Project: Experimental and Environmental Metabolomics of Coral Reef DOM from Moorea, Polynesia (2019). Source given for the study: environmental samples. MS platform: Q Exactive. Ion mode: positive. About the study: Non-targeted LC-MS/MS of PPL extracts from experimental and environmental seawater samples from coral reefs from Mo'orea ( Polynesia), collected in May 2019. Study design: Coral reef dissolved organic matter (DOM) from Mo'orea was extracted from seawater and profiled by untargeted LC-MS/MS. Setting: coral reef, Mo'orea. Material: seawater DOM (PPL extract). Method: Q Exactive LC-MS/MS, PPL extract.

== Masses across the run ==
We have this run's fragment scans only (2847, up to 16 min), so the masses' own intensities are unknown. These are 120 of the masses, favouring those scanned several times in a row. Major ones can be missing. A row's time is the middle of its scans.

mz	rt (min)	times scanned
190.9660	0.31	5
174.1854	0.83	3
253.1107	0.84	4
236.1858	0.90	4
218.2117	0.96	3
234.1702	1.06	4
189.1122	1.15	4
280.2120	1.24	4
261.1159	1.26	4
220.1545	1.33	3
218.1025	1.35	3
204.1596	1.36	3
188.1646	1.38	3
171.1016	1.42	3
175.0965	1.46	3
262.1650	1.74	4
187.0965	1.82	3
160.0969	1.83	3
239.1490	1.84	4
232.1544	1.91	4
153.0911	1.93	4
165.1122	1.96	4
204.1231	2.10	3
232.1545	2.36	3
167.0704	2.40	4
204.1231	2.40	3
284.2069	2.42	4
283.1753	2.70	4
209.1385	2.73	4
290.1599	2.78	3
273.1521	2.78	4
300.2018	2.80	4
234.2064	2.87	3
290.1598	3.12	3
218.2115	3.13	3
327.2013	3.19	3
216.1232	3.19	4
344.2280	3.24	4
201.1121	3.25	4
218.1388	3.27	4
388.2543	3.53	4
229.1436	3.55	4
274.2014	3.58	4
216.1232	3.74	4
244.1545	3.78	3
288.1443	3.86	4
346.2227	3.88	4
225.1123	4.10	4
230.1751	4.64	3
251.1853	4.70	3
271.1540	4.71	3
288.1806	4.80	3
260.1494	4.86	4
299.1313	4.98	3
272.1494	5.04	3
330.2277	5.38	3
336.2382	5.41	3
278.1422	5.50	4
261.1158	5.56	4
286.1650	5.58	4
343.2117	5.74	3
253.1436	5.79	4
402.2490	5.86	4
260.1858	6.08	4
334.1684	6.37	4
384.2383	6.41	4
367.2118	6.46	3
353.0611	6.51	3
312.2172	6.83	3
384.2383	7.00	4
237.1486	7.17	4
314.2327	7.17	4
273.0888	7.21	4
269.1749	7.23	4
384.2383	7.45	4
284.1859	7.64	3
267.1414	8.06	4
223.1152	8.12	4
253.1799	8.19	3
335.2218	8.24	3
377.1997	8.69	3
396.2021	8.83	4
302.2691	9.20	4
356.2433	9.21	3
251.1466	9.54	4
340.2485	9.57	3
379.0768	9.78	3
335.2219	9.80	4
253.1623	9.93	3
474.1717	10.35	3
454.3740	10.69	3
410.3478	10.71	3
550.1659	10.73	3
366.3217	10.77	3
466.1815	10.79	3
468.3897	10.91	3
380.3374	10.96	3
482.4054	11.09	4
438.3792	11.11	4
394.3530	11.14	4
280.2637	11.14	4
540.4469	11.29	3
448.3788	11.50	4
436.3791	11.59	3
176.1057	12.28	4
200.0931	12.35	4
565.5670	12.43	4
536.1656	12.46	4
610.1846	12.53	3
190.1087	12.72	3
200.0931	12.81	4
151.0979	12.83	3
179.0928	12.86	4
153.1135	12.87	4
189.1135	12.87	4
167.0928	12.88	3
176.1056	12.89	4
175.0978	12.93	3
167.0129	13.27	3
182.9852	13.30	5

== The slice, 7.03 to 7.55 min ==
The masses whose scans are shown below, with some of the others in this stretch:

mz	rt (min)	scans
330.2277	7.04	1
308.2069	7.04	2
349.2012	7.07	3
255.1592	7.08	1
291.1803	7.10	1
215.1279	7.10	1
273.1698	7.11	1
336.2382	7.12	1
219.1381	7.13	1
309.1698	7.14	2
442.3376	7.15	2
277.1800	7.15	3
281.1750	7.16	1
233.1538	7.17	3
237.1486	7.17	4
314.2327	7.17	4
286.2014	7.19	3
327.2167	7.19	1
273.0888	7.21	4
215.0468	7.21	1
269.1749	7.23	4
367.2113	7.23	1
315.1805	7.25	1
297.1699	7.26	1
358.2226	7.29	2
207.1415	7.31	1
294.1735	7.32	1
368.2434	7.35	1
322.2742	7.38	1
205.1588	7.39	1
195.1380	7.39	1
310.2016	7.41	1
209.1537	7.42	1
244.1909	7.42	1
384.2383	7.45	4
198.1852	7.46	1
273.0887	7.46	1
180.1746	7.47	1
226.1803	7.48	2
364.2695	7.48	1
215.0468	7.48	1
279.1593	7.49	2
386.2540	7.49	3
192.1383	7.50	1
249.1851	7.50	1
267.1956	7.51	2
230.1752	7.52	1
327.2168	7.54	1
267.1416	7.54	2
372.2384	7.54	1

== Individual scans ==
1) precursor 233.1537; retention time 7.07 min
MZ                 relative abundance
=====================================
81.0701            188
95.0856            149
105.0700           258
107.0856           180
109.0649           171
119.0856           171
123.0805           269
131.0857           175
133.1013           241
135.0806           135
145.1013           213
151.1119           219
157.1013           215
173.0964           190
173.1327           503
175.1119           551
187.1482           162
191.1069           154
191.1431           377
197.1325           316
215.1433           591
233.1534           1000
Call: The ion is C15H21O2+.
Annotated peaks: m/z 81.0701 C6H9+; m/z 95.0856 C7H11+; m/z 105.0700 C8H9+; m/z 107.0856 C8H11+; m/z 109.0649 C7H9O+; m/z 119.0856 C9H11+; m/z 131.0857 C10H11+; m/z 145.1013 C11H13+; m/z 151.1119 C10H15O+; m/z 157.1013 C12H13+; m/z 173.0964 C12H13O+; m/z 173.1327 C13H17+; m/z 175.1119 C12H15O+; m/z 187.1482 C14H19+; m/z 191.1069 C12H15O2+; m/z 191.1431 C13H19O+; m/z 197.1325 C15H17+; m/z 215.1433 C15H19O+; m/z 233.1534 precursor

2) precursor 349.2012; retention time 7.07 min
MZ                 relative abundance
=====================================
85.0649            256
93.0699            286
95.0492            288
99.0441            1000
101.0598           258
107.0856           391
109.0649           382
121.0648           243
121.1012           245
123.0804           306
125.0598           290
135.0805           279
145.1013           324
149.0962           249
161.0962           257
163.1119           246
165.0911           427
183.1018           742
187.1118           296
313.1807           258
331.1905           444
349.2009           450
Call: The ion is C20H29O5+.
Annotated peaks: m/z 85.0649 C5H9O+; m/z 93.0699 C7H9+; m/z 95.0492 C6H7O+; m/z 99.0441 C5H7O2+; m/z 101.0598 C5H9O2+; m/z 107.0856 C8H11+; m/z 109.0649 C7H9O+; m/z 121.0648 C8H9O+; m/z 125.0598 C7H9O2+; m/z 145.1013 C11H13+; m/z 161.0962 C11H13O+; m/z 163.1119 C11H15O+; m/z 165.0911 C10H13O2+; m/z 183.1018 C10H15O3+; m/z 187.1118 C13H15O+; m/z 313.1807 C20H25O3+; m/z 331.1905 C20H27O4+; m/z 349.2009 precursor

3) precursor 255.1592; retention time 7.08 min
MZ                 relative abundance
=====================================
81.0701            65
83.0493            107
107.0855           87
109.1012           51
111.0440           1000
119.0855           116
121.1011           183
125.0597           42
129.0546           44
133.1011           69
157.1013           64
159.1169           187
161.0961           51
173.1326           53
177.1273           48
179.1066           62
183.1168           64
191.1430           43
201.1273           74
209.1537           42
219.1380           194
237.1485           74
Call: C14H23O4+; most likely C14H22O4 as [M+H]+. No structure assigned.
Annotated peaks: m/z 81.0701 C6H9+; m/z 83.0493 C5H7O+; m/z 107.0855 C8H11+; m/z 109.1012 C8H13+; m/z 111.0440 C6H7O2+; m/z 119.0855 C9H11+; m/z 125.0597 C7H9O2+; m/z 129.0546 C6H9O3+; m/z 157.1013 C12H13+; m/z 159.1169 C12H15+; m/z 161.0961 C11H13O+; m/z 173.1326 C13H17+; m/z 177.1273 C12H17O+; m/z 179.1066 C11H15O2+; m/z 183.1168 C14H15+; m/z 191.1430 C13H19O+; m/z 201.1273 C14H17O+; m/z 209.1537 C13H21O2+; m/z 219.1380 C14H19O2+; m/z 237.1485 C14H21O3+

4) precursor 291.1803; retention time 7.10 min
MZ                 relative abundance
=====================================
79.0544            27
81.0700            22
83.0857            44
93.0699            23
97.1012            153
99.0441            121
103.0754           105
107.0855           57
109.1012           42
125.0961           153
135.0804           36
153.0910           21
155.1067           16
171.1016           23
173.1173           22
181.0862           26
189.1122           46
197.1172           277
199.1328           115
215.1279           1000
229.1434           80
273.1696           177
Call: C14H27O6+; most likely C14H26O6 as [M+H]+. No structure assigned.
Candidates for C14H26O6 [M+H]+, with the chance of each: O=C(CCCCCCCC(=O)OCCCO)OCCO (in silico), p=0.10; COCCOCCOC(=O)CCCCCCCC(=O)O (in silico), p=0.05; not listed, p=0.85
Annotated peaks: m/z 83.0857 C6H11+; m/z 97.1012 C7H13+; m/z 99.0441 C5H7O2+; m/z 103.0754 C5H11O2+; m/z 107.0855 C8H11+; m/z 109.1012 C8H13+; m/z 125.0961 C8H13O+; m/z 189.1122 C9H17O4+; m/z 197.1172 C11H17O3+; m/z 199.1328 C11H19O3+; m/z 215.1279 C11H19O4+; m/z 229.1434 C12H21O4+; m/z 273.1696 C14H25O5+

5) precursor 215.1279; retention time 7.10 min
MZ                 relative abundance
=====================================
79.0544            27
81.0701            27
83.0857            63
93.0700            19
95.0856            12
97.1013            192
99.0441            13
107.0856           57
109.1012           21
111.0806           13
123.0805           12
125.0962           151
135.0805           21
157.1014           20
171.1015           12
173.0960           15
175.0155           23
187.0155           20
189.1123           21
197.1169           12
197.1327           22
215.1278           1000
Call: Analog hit: Azelaic acid | O=C(O)CCCCCCCC(=O)O | [M+H]+ | delta +26.0157 | +C2H2. (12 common, 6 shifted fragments) Likely C11H18O4, observed as [M+H]+. Treat the relationship as a lead only.
Annotated peaks: m/z 79.0544 C6H7+; m/z 81.0701 C6H9+; m/z 83.0857 C6H11+; m/z 93.0700 C7H9+; m/z 95.0856 C7H11+; m/z 97.1013 C7H13+; m/z 99.0441 C5H7O2+; m/z 107.0856 C8H11+; m/z 109.1012 C8H13+; m/z 111.0806 C7H11O+; m/z 125.0962 C8H13O+; m/z 171.1015 C9H15O3+; m/z 189.1123 C9H17O4+; m/z 197.1169 C11H17O3+; m/z 215.1278 precursor

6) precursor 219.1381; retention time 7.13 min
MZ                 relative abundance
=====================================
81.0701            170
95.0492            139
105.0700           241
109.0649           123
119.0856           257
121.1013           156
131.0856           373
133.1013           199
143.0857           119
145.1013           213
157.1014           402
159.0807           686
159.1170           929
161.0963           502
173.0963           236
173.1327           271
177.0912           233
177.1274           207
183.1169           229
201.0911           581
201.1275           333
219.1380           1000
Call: Elutes with scan 3, and the two masses fit one molecule, C14H22O4, as [M+H]+ there and [M+H-2H2O]+ here. The ion is then C14H19O2+.
Annotated peaks: m/z 81.0701 C6H9+; m/z 95.0492 C6H7O+; m/z 105.0700 C8H9+; m/z 109.0649 C7H9O+; m/z 119.0856 C9H11+; m/z 131.0856 C10H11+; m/z 143.0857 C11H11+; m/z 145.1013 C11H13+; m/z 157.1014 C12H13+; m/z 159.0807 C11H11O+; m/z 159.1170 C12H15+; m/z 161.0963 C11H13O+; m/z 173.0963 C12H13O+; m/z 173.1327 C13H17+; m/z 177.0912 C11H13O2+; m/z 177.1274 C12H17O+; m/z 183.1169 C14H15+; m/z 201.1275 C14H17O+; m/z 219.1380 precursor

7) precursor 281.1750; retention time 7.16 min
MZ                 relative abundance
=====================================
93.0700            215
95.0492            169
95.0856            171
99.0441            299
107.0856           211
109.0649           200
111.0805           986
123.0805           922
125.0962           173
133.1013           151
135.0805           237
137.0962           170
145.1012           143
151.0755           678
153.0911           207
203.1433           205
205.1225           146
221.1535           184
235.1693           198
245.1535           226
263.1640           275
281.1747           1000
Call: The ion is C16H25O4+.
Annotated peaks: m/z 93.0700 C7H9+; m/z 95.0492 C6H7O+; m/z 95.0856 C7H11+; m/z 99.0441 C5H7O2+; m/z 107.0856 C8H11+; m/z 109.0649 C7H9O+; m/z 111.0805 C7H11O+; m/z 125.0962 C8H13O+; m/z 137.0962 C9H13O+; m/z 145.1012 C11H13+; m/z 151.0755 C9H11O2+; m/z 153.0911 C9H13O2+; m/z 203.1433 C14H19O+; m/z 205.1225 C13H17O2+; m/z 221.1535 C14H21O2+; m/z 235.1693 C15H23O2+; m/z 245.1535 C16H21O2+; m/z 263.1640 C16H23O3+; m/z 281.1747 precursor

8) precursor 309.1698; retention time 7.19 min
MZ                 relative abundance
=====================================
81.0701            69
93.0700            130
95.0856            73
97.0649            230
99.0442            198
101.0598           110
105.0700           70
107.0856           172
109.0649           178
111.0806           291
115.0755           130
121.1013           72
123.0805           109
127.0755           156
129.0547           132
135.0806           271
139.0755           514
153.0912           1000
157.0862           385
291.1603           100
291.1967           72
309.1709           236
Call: The ion is C17H25O5+.
Annotated peaks: m/z 81.0701 C6H9+; m/z 93.0700 C7H9+; m/z 95.0856 C7H11+; m/z 97.0649 C6H9O+; m/z 99.0442 C5H7O2+; m/z 101.0598 C5H9O2+; m/z 105.0700 C8H9+; m/z 107.0856 C8H11+; m/z 109.0649 C7H9O+; m/z 111.0806 C7H11O+; m/z 115.0755 C6H11O2+; m/z 127.0755 C7H11O2+; m/z 129.0547 C6H9O3+; m/z 139.0755 C8H11O2+; m/z 153.0912 C9H13O2+; m/z 157.0862 C8H13O3+; m/z 309.1709 precursor

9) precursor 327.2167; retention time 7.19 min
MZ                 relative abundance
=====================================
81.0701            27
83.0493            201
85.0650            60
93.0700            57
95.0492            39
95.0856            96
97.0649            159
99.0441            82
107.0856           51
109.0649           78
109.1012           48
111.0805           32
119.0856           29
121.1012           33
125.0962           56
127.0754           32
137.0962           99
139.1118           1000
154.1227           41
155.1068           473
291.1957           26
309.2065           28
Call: The ion is C18H31O5+.
Annotated peaks: m/z 83.0493 C5H7O+; m/z 85.0650 C5H9O+; m/z 93.0700 C7H9+; m/z 95.0856 C7H11+; m/z 97.0649 C6H9O+; m/z 99.0441 C5H7O2+; m/z 107.0856 C8H11+; m/z 109.0649 C7H9O+; m/z 109.1012 C8H13+; m/z 125.0962 C8H13O+; m/z 137.0962 C9H13O+; m/z 139.1118 C9H15O+; m/z 155.1068 C9H15O2+

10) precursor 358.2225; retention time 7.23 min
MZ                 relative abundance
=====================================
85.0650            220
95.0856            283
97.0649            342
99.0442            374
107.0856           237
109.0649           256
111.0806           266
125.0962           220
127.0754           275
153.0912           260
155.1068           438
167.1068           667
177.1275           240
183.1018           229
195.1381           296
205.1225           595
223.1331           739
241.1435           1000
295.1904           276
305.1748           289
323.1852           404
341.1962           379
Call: C18H32NO6+; most likely C18H28O6 as [M+NH4]+. No structure assigned.
Annotated peaks: m/z 85.0650 C5H9O+; m/z 95.0856 C7H11+; m/z 97.0649 C6H9O+; m/z 99.0442 C5H7O2+; m/z 107.0856 C8H11+; m/z 109.0649 C7H9O+; m/z 111.0806 C7H11O+; m/z 125.0962 C8H13O+; m/z 127.0754 C7H11O2+; m/z 153.0912 C9H13O2+; m/z 155.1068 C9H15O2+; m/z 167.1068 C10H15O2+; m/z 177.1275 C12H17O+; m/z 183.1018 C10H15O3+; m/z 195.1381 C12H19O2+; m/z 223.1331 C13H19O3+; m/z 241.1435 C13H21O4+; m/z 295.1904 C17H27O4+; m/z 305.1748 C18H25O4+; m/z 323.1852 C18H27O5+; m/z 341.1962 C18H29O6+

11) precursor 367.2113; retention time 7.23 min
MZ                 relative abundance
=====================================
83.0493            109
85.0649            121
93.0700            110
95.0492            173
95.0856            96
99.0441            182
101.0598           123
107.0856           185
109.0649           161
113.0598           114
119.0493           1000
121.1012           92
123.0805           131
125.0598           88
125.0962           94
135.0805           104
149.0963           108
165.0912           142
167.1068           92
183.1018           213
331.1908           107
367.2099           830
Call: The ion is C20H31O6+.
Annotated peaks: m/z 83.0493 C5H7O+; m/z 85.0649 C5H9O+; m/z 93.0700 C7H9+; m/z 95.0492 C6H7O+; m/z 95.0856 C7H11+; m/z 99.0441 C5H7O2+; m/z 101.0598 C5H9O2+; m/z 107.0856 C8H11+; m/z 109.0649 C7H9O+; m/z 113.0598 C6H9O2+; m/z 119.0493 C8H7O+; m/z 125.0598 C7H9O2+; m/z 125.0962 C8H13O+; m/z 165.0912 C10H13O2+; m/z 167.1068 C10H15O2+; m/z 183.1018 C10H15O3+; m/z 331.1908 C20H27O4+; m/z 367.2099 precursor

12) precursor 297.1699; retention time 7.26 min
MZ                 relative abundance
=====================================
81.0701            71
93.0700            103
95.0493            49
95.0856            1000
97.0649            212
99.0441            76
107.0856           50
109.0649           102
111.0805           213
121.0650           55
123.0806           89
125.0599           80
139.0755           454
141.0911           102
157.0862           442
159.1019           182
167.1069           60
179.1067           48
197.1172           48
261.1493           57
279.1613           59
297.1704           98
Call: The ion is C16H25O5+.
Annotated peaks: m/z 81.0701 C6H9+; m/z 93.0700 C7H9+; m/z 95.0493 C6H7O+; m/z 95.0856 C7H11+; m/z 97.0649 C6H9O+; m/z 99.0441 C5H7O2+; m/z 107.0856 C8H11+; m/z 109.0649 C7H9O+; m/z 111.0805 C7H11O+; m/z 121.0650 C8H9O+; m/z 125.0599 C7H9O2+; m/z 139.0755 C8H11O2+; m/z 141.0911 C8H13O2+; m/z 157.0862 C8H13O3+; m/z 159.1019 C8H15O3+; m/z 167.1069 C10H15O2+; m/z 179.1067 C11H15O2+; m/z 197.1172 C11H17O3+; m/z 261.1493 C16H21O3+; m/z 297.1704 precursor

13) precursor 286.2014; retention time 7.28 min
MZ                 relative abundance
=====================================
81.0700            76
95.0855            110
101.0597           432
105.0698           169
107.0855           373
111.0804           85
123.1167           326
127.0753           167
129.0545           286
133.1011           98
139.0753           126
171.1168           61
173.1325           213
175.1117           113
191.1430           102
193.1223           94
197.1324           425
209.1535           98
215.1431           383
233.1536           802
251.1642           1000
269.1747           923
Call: The ion is C15H28NO4+.
Annotated peaks: m/z 81.0700 C6H9+; m/z 95.0855 C7H11+; m/z 101.0597 C5H9O2+; m/z 105.0698 C8H9+; m/z 107.0855 C8H11+; m/z 111.0804 C7H11O+; m/z 123.1167 C9H15+; m/z 127.0753 C7H11O2+; m/z 129.0545 C6H9O3+; m/z 139.0753 C8H11O2+; m/z 171.1168 C13H15+; m/z 173.1325 C13H17+; m/z 175.1117 C12H15O+; m/z 191.1430 C13H19O+; m/z 193.1223 C12H17O2+; m/z 197.1324 C15H17+; m/z 209.1535 C13H21O2+; m/z 215.1431 C15H19O+; m/z 233.1536 C15H21O2+; m/z 251.1642 C15H23O3+; m/z 269.1747 C15H25O4+

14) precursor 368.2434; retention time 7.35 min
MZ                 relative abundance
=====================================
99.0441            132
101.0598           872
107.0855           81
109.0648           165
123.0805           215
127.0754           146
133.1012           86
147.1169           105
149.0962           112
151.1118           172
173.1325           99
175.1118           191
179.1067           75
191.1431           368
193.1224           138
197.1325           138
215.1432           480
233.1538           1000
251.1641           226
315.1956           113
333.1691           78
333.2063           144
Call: C20H34NO5+; most likely C20H30O5 as [M+NH4]+. No structure assigned.
Annotated peaks: m/z 99.0441 C5H7O2+; m/z 101.0598 C5H9O2+; m/z 107.0855 C8H11+; m/z 109.0648 C7H9O+; m/z 127.0754 C7H11O2+; m/z 147.1169 C11H15+; m/z 151.1118 C10H15O+; m/z 173.1325 C13H17+; m/z 175.1118 C12H15O+; m/z 179.1067 C11H15O2+; m/z 191.1431 C13H19O+; m/z 193.1224 C12H17O2+; m/z 197.1325 C15H17+; m/z 233.1538 C15H21O2+; m/z 251.1641 C15H23O3+; m/z 315.1956 C20H27O3+; m/z 333.2063 C20H29O4+

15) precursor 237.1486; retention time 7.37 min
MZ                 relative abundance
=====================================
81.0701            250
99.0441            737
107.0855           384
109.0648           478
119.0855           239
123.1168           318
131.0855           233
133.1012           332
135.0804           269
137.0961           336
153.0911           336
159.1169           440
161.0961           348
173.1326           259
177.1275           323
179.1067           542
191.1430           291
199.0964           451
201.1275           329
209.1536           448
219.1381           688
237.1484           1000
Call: The ion is C14H21O3+.
Annotated peaks: m/z 81.0701 C6H9+; m/z 99.0441 C5H7O2+; m/z 107.0855 C8H11+; m/z 109.0648 C7H9O+; m/z 119.0855 C9H11+; m/z 123.1168 C9H15+; m/z 131.0855 C10H11+; m/z 137.0961 C9H13O+; m/z 153.0911 C9H13O2+; m/z 159.1169 C12H15+; m/z 161.0961 C11H13O+; m/z 173.1326 C13H17+; m/z 177.1275 C12H17O+; m/z 179.1067 C11H15O2+; m/z 191.1430 C13H19O+; m/z 201.1275 C14H17O+; m/z 209.1536 C13H21O2+; m/z 219.1381 C14H19O2+; m/z 237.1484 precursor

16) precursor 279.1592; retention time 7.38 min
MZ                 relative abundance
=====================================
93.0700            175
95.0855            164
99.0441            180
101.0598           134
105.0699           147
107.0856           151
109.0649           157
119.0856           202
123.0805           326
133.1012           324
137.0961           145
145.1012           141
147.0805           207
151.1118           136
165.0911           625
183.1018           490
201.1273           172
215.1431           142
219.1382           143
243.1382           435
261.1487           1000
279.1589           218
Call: The ion is C16H23O4+.
Annotated peaks: m/z 93.0700 C7H9+; m/z 95.0855 C7H11+; m/z 99.0441 C5H7O2+; m/z 101.0598 C5H9O2+; m/z 105.0699 C8H9+; m/z 107.0856 C8H11+; m/z 109.0649 C7H9O+; m/z 119.0856 C9H11+; m/z 137.0961 C9H13O+; m/z 145.1012 C11H13+; m/z 147.0805 C10H11O+; m/z 151.1118 C10H15O+; m/z 165.0911 C10H13O2+; m/z 183.1018 C10H15O3+; m/z 201.1273 C14H17O+; m/z 215.1431 C15H19O+; m/z 219.1382 C14H19O2+; m/z 243.1382 C16H19O2+; m/z 261.1487 C16H21O3+; m/z 279.1589 precursor

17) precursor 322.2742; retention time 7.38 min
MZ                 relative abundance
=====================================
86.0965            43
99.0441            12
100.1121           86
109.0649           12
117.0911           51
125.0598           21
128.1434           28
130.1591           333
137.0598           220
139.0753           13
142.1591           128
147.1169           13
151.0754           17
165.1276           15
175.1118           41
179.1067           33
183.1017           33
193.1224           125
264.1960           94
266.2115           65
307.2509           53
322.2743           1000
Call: The ion is C20H36NO2+.
Annotated peaks: m/z 86.0965 C5H12N+; m/z 100.1121 C6H14N+; m/z 117.0911 C6H13O2+; m/z 125.0598 C7H9O2+; m/z 128.1434 C8H18N+; m/z 130.1591 C8H20N+; m/z 137.0598 C8H9O2+; m/z 139.0753 C8H11O2+; m/z 142.1591 C9H20N+; m/z 151.0754 C9H11O2+; m/z 165.1276 C11H17O+; m/z 175.1118 C12H15O+; m/z 179.1067 C11H15O2+; m/z 193.1224 C12H17O2+; m/z 264.1960 C16H26NO2+; m/z 266.2115 C16H28NO2+; m/z 307.2509 C19H33NO2+•; m/z 322.2743 precursor

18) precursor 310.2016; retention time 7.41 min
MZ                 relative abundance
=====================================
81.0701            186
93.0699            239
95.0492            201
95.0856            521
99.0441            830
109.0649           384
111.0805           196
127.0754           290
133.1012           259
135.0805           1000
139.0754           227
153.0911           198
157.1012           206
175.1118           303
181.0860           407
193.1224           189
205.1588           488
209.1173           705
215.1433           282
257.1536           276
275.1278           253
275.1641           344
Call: The ion is C17H28NO4+.
Annotated peaks: m/z 81.0701 C6H9+; m/z 93.0699 C7H9+; m/z 95.0492 C6H7O+; m/z 95.0856 C7H11+; m/z 99.0441 C5H7O2+; m/z 109.0649 C7H9O+; m/z 111.0805 C7H11O+; m/z 127.0754 C7H11O2+; m/z 139.0754 C8H11O2+; m/z 153.0911 C9H13O2+; m/z 157.1012 C12H13+; m/z 175.1118 C12H15O+; m/z 181.0860 C10H13O3+; m/z 193.1224 C12H17O2+; m/z 205.1588 C14H21O+; m/z 209.1173 C12H17O3+; m/z 215.1433 C15H19O+; m/z 257.1536 C17H21O2+; m/z 275.1641 C17H23O3+

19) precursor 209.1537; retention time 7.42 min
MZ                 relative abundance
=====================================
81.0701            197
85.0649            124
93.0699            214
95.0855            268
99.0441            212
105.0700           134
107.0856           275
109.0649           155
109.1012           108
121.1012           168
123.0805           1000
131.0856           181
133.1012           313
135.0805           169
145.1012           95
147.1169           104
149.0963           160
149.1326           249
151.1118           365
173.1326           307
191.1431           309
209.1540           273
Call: The ion is C13H21O2+.
Annotated peaks: m/z 81.0701 C6H9+; m/z 85.0649 C5H9O+; m/z 93.0699 C7H9+; m/z 95.0855 C7H11+; m/z 99.0441 C5H7O2+; m/z 105.0700 C8H9+; m/z 107.0856 C8H11+; m/z 109.0649 C7H9O+; m/z 109.1012 C8H13+; m/z 131.0856 C10H11+; m/z 145.1012 C11H13+; m/z 147.1169 C11H15+; m/z 149.1326 C11H17+; m/z 151.1118 C10H15O+; m/z 173.1326 C13H17+; m/z 191.1431 C13H19O+; m/z 209.1540 precursor

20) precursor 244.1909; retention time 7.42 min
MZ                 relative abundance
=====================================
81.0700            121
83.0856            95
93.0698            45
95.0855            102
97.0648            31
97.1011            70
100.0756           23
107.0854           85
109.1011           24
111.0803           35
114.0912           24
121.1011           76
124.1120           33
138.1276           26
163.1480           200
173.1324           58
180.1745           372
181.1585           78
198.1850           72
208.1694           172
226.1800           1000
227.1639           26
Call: C13H26NO3+; most likely C13H25NO3 as [M+H]+. No structure assigned. Class: Fatty Acyls.
Candidates for C13H25NO3 [M+H]+, with the chance of each: 13-amino-13-oxotridecanoic acid, NC(=O)CCCCCCCCCCCC(=O)O (in silico), p=0.21; not listed, p=0.79
Annotated peaks: m/z 81.0700 C6H9+; m/z 83.0856 C6H11+; m/z 93.0698 C7H9+; m/z 95.0855 C7H11+; m/z 97.1011 C7H13+; m/z 107.0854 C8H11+; m/z 163.1480 C12H19+; m/z 173.1324 C13H17+; m/z 180.1745 C12H22N+; m/z 181.1585 C12H21O+; m/z 198.1850 C12H24NO+; m/z 208.1694 C13H22NO+; m/z 226.1800 C13H24NO2+

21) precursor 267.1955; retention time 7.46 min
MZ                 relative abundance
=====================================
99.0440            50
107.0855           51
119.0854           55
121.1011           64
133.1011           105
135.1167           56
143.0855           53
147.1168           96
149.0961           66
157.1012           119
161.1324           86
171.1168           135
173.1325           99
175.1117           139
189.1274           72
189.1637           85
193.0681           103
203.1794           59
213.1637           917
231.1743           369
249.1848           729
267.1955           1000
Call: C16H27O3+; most likely C16H26O3 as [M+H]+. No structure assigned.
Annotated peaks: m/z 99.0440 C5H7O2+; m/z 107.0855 C8H11+; m/z 119.0854 C9H11+; m/z 135.1167 C10H15+; m/z 143.0855 C11H11+; m/z 147.1168 C11H15+; m/z 161.1324 C12H17+; m/z 171.1168 C13H15+; m/z 173.1325 C13H17+; m/z 189.1274 C13H17O+; m/z 189.1637 C14H21+; m/z 203.1794 C15H23+; m/z 213.1637 C16H21+; m/z 231.1743 C16H23O+; m/z 249.1848 C16H25O2+; m/z 267.1955 precursor

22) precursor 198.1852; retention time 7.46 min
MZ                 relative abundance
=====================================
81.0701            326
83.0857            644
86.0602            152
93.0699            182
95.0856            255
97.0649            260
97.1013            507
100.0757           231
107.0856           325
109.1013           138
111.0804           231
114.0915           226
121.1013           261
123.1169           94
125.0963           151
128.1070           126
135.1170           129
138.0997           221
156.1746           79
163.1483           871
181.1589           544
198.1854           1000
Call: Level 3: related to the [M+H-H2O]+ ion of 3-hydroxylauric acid, CCCCCCCCCC(O)CC(=O)O, with +HN -O (-0.9840 Da). 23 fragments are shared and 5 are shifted. That gives C12H24NO+. Reads as O replaced by NH (such as acid to amide). The scaffold is a hypothesis.
Annotated peaks: m/z 81.0701 C6H9+; m/z 83.0857 C6H11+; m/z 86.0602 C4H8NO+; m/z 93.0699 C7H9+; m/z 95.0856 C7H11+; m/z 97.0649 C6H9O+; m/z 97.1013 C7H13+; m/z 100.0757 C5H10NO+; m/z 107.0856 C8H11+; m/z 109.1013 C8H13+; m/z 111.0804 C7H11O+; m/z 114.0915 C6H12NO+; m/z 123.1169 C9H15+; m/z 125.0963 C8H13O+; m/z 128.1070 C7H14NO+; m/z 135.1170 C10H15+; m/z 163.1483 C12H19+; m/z 181.1589 C12H21O+; m/z 198.1854 precursor

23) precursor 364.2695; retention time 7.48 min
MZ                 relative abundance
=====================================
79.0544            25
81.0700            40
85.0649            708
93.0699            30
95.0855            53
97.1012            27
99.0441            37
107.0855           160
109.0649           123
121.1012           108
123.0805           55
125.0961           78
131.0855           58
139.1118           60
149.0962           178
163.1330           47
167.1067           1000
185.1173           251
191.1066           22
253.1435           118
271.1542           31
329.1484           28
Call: C18H38NO6+; most likely C18H34O6 as [M+NH4]+. No structure assigned.
Annotated peaks: m/z 81.0700 C6H9+; m/z 85.0649 C5H9O+; m/z 95.0855 C7H11+; m/z 107.0855 C8H11+; m/z 109.0649 C7H9O+; m/z 125.0961 C8H13O+; m/z 131.0855 C10H11+; m/z 139.1118 C9H15O+; m/z 163.1330 C8H19O3+; m/z 167.1067 C10H15O2+; m/z 185.1173 C10H17O3+

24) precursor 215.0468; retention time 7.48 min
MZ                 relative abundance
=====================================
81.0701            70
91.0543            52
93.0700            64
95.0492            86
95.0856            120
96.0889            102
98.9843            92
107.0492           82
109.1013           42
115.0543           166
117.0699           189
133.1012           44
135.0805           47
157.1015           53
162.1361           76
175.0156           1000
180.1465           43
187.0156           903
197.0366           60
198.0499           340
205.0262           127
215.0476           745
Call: C9H12O4P+; most likely C9H11O4P as [M+H]+. No structure assigned.
Annotated peaks: m/z 81.0701 C6H9+; m/z 91.0543 C7H7+; m/z 93.0700 C7H9+; m/z 95.0492 C6H7O+; m/z 95.0856 C7H11+; m/z 98.9843 H4O4P+; m/z 107.0492 C7H7O+; m/z 115.0543 C9H7+; m/z 117.0699 C9H9+; m/z 175.0156 C6H8O4P+; m/z 187.0156 C7H8O4P+; m/z 197.0366 C9H10O3P+; m/z 215.0476 precursor

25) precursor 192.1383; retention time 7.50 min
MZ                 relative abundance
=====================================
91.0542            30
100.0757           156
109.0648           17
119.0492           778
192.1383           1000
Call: Best structure, with high confidence: DEET, CCN(CC)C(=O)c1cccc(C)c1 (C12H17NO, [M+H]+). Class: Benzene and substituted derivatives.
Candidates for C12H17NO [M+H]+, with the chance of each: DEET, CCN(CC)C(=O)c1cccc(C)c1, p=0.94; not listed, p=0.06
Annotated peaks: m/z 100.0757 C5H10NO+ from *C(=O)N(CC)CC; m/z 119.0492 C8H7O+ from *C(=O)c1cccc(C)c1; m/z 192.1383 precursor

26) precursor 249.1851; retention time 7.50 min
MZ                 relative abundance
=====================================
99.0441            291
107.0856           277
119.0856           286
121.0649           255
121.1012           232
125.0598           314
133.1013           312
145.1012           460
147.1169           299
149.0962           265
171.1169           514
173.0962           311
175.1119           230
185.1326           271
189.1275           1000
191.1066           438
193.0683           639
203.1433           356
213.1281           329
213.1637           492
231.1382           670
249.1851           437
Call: Elutes with scan 21, and the two masses fit one molecule, C16H26O3, as [M+H]+ there and [M+H-H2O]+ here. The ion is then C16H25O2+.
Annotated peaks: m/z 99.0441 C5H7O2+; m/z 107.0856 C8H11+; m/z 119.0856 C9H11+; m/z 121.0649 C8H9O+; m/z 125.0598 C7H9O2+; m/z 145.1012 C11H13+; m/z 147.1169 C11H15+; m/z 171.1169 C13H15+; m/z 175.1119 C12H15O+; m/z 185.1326 C14H17+; m/z 189.1275 C13H17O+; m/z 191.1066 C12H15O2+; m/z 203.1433 C14H19O+; m/z 213.1637 C16H21+; m/z 249.1851 precursor

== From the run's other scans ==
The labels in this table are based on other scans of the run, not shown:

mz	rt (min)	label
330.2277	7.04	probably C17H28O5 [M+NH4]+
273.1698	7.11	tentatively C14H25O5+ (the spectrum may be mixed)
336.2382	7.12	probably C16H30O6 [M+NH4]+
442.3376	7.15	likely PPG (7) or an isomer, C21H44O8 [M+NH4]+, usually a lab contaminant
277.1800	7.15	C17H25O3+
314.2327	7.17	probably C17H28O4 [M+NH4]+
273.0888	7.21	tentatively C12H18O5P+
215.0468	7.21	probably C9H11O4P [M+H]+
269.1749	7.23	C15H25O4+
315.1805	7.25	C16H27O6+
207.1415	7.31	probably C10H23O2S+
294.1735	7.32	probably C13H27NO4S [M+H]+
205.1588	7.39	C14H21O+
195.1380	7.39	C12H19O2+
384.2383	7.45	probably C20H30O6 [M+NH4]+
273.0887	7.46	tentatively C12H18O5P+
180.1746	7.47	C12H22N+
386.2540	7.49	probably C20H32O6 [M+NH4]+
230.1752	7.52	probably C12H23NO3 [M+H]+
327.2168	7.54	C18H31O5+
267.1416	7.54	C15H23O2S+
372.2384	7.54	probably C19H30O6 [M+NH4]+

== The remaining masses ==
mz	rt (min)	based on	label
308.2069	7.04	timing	probably [M+NH4]+ of the molecule that gives 291.1803 (C14H26O6)
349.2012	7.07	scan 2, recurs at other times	C20H29O5+ (perhaps background, or a peak's tail)
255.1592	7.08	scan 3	probably C14H22O4 [M+H]+
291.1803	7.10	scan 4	probably C14H26O6 [M+H]+
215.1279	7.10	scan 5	probably C11H18O4 [M+H]+
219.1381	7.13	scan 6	C14H19O2+
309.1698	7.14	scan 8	C17H25O5+
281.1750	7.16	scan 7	C16H25O4+
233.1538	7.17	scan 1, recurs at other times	C15H21O2+ (perhaps background, or a peak's tail)
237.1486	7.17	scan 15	C14H21O3+
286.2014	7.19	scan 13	C15H28NO4+
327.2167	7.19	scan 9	C18H31O5+
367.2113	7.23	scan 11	C20H31O6+
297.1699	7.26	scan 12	C16H25O5+
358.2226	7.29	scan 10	probably C18H28O6 [M+NH4]+
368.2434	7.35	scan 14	probably C20H30O5 [M+NH4]+
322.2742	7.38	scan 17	C20H36NO2+
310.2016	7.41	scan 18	C17H28NO4+
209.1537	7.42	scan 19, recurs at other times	C13H21O2+ (perhaps background, or a peak's tail)
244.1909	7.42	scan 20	probably C13H25NO3 [M+H]+
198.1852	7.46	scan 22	C12H24NO+
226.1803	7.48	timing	probably [M+H-H2O]+ of the molecule that gives 244.1909 (C13H25NO3)
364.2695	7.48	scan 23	probably C18H34O6 [M+NH4]+
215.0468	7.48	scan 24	probably C9H11O4P [M+H]+
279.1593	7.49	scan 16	C16H23O4+
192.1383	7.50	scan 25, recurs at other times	DEET, C12H17NO [M+H]+ (perhaps background, or a peak's tail)
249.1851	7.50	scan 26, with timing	probably [M+H-H2O]+ of the molecule that gives 267.1956 (C16H26O3)
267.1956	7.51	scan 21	probably C16H26O3 [M+H]+

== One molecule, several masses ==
- At 7.10 min, 2 masses probably come from one molecule, C14H26O6: 291.1803 [M+H]+ and 308.2069 [M+NH4]+.
- At 7.42 min, 2 masses probably come from one molecule, C13H25NO3: 244.1909 [M+H]+ and 226.1803 [M+H-H2O]+.
- At 7.51 min, 2 masses probably come from one molecule, C16H26O3: 267.1956 [M+H]+ and 249.1851 [M+H-H2O]+.